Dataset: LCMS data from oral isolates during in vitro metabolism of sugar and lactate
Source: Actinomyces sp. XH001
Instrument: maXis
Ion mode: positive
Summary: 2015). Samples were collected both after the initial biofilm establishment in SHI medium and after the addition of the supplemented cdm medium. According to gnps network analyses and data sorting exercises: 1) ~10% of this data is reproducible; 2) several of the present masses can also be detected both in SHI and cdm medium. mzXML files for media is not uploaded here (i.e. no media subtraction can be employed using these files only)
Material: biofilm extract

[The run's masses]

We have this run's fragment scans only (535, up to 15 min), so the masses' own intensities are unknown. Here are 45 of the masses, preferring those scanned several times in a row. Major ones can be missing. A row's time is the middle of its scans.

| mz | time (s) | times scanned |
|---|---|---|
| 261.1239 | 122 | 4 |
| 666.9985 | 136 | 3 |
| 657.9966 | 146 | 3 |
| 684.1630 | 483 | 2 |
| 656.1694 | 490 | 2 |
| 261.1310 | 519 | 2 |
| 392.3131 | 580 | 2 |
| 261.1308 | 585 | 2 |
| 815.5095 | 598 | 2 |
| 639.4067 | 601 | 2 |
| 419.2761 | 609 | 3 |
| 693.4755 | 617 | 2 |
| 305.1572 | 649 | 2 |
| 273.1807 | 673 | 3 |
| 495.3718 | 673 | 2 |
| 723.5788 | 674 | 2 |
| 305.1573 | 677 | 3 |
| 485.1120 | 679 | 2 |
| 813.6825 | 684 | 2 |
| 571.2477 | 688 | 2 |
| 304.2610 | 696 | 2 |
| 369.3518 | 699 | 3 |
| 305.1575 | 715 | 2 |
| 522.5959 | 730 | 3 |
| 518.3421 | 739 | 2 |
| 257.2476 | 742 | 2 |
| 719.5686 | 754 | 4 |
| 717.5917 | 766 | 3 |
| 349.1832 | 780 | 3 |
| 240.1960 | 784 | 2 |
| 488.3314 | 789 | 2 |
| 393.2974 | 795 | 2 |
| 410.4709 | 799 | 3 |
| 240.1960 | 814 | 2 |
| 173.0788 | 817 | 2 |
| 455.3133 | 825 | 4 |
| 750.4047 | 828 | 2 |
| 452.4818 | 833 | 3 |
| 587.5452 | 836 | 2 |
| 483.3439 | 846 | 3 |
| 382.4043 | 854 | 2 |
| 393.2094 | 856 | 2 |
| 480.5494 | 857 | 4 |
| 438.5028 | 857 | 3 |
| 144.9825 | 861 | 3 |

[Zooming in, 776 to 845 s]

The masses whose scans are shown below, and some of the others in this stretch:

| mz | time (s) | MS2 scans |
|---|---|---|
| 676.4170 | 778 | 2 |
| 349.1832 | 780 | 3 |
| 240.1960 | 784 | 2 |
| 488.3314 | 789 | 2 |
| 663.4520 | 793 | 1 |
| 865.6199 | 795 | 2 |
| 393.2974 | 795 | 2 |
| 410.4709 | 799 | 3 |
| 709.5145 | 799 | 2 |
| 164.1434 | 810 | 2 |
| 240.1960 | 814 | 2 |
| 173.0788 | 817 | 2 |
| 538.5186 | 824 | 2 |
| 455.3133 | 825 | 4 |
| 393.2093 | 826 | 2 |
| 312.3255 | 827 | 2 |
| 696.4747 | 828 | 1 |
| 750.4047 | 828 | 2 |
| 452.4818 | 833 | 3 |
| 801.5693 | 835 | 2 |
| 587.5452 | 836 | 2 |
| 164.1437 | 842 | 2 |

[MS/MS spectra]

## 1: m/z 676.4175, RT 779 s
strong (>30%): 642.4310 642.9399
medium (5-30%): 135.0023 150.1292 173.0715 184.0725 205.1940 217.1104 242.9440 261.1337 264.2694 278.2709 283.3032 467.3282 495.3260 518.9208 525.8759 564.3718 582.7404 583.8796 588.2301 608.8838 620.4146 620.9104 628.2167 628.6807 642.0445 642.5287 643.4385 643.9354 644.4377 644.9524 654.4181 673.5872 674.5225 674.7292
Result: Neutral losses: H2S to 642.4310. Low-mass fragments fit 150.1292 C10H16N+. No formula scored well. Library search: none.

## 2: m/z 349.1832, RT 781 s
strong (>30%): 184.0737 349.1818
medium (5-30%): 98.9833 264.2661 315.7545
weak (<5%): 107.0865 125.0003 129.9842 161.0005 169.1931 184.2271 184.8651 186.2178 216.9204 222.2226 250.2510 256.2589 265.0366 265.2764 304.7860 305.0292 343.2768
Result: Low-mass fragments fit 169.1931 C12H25+, 107.0865 C8H11+. No formula scored well. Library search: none.

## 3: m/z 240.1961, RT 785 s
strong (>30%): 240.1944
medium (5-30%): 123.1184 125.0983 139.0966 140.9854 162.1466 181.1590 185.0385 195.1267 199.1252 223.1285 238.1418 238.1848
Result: Best ion formula, uncertain: C14H26NO2+. This scan alone may not settle the call.

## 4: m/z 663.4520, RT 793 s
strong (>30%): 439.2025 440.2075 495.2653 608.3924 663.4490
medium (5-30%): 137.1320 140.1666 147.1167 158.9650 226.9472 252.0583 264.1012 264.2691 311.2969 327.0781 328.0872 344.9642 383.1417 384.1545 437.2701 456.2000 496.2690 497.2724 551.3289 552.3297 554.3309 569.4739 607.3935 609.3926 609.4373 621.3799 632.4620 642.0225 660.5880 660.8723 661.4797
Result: Ion C42H64O4P+, likely [M+H]+ of C42H63O4P; structure open. Estimated probability 0.79. Likely class: Organic phosphoric acids and derivatives.
Peak formulas, by exact mass: 137.1320: C10H17+; 147.1167: C11H15+; 383.1417: C22H24O4P+; 439.2025: C26H32O4P+; 495.2653: C30H40O4P+; 551.3289: C34H48O4P+; 569.4739: C41H61O+ (CH3O3P lost); 607.3935: C38H56O4P+ (C4H8 lost); 609.4373: C39H62O3P+ (C3H2O lost); 663.4490: precursor
Ranked candidates for C42H63O4P [M+H]+: Tris(2,4-di-tert-butylphenyl)phosphate, CC(C)(C)c1ccc(OP(=O)(Oc2ccc(C(C)(C)C)cc2C(C)(C)C)Oc2ccc(C(C)(C)C)cc2C(C)(C)C)c(C(C)(C)C)c1 (0.22); none of these (0.78)

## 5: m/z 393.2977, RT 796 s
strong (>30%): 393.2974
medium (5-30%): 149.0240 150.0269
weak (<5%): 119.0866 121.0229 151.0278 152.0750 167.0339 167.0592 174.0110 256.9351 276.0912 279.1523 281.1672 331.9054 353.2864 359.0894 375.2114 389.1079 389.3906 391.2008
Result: Best ion formula, uncertain: C22H42NaO4+. This scan alone may not settle the call.

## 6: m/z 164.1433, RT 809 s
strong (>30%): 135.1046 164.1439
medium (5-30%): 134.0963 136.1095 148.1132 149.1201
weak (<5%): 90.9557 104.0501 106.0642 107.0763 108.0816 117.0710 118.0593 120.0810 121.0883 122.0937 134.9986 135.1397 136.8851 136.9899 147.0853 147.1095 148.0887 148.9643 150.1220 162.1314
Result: Ion C11H18N+, likely [M+H]+ of C11H17N; structure open. Estimated probability 0.98. Likely class: Pyridines and derivatives.
Peak formulas, by exact mass: 106.0642: C7H8N+ (C4H10 lost); 108.0816: C7H10N+ (C4H8 lost); 120.0810: C8H10N+ (C3H8 lost); 134.0963: C9H12N+ (C2H6 lost); 148.1132: C10H14N+ (CH4 lost); 164.1439: precursor

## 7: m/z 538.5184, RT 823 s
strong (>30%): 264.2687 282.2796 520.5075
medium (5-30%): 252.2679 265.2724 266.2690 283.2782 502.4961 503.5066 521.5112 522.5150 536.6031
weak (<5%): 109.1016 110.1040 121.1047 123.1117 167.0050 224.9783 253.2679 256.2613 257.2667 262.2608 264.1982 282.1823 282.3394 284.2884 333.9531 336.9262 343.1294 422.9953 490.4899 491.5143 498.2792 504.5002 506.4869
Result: Level 3: Cer 18:1;O2/16:0 | C34H67NO3 | [M+H]+.
Peak formulas, by exact mass: 252.2679: C17H34N+; 264.2687: C18H34N+; 282.2796: C18H36NO+; 502.4961: C34H64NO+ (2 H2O lost); 520.5075: C34H66NO2+ (H2O lost)

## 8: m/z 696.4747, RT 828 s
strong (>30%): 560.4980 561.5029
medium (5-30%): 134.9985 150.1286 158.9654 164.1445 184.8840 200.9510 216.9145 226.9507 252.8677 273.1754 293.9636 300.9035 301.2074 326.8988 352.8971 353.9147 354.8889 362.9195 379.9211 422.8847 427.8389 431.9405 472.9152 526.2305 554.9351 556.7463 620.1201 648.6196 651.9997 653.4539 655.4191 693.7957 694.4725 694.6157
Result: Low-mass fragments fit 164.1445 C11H18N+, 150.1286 C10H16N+. No formula scored well. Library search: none.

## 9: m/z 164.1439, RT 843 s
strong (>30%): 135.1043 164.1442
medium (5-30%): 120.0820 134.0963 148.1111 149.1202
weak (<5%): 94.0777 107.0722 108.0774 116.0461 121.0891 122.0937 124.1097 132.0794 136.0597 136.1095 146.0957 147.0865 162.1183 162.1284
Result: Ion C11H18N+, likely [M+H]+ of C11H17N; structure open. Estimated probability 0.98. Likely class: Pyridines and derivatives.
Peak formulas, by exact mass: 120.0820: C8H10N+ (C3H8 lost); 134.0963: C9H12N+ (C2H6 lost); 148.1111: C10H14N+ (CH4 lost); 164.1442: precursor

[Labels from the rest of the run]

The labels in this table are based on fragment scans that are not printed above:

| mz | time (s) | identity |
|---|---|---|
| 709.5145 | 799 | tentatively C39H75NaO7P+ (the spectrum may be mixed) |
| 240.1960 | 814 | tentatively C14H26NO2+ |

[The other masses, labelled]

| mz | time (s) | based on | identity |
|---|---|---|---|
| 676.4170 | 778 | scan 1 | unlabelled |
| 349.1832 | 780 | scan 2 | unlabelled |
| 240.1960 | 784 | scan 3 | tentatively C14H26NO2+ |
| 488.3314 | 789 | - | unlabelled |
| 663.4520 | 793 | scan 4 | probably C42H63O4P [M+H]+ |
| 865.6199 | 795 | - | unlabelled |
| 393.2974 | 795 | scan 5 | tentatively C22H42NaO4+ |
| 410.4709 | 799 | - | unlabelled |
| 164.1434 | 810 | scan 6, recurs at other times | probably C11H17N [M+H]+ (perhaps background, or a peak's tail) |
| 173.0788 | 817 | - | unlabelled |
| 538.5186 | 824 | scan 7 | Cer 18:1;O2/16:0, C34H67NO3 [M+H]+ |
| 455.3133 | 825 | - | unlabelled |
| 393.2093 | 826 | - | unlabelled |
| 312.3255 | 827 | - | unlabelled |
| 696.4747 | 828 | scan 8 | unlabelled |
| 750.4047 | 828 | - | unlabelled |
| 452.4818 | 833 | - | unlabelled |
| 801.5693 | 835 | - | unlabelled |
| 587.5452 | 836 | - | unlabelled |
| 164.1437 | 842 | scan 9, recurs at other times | probably C11H17N [M+H]+ (perhaps background, or a peak's tail) |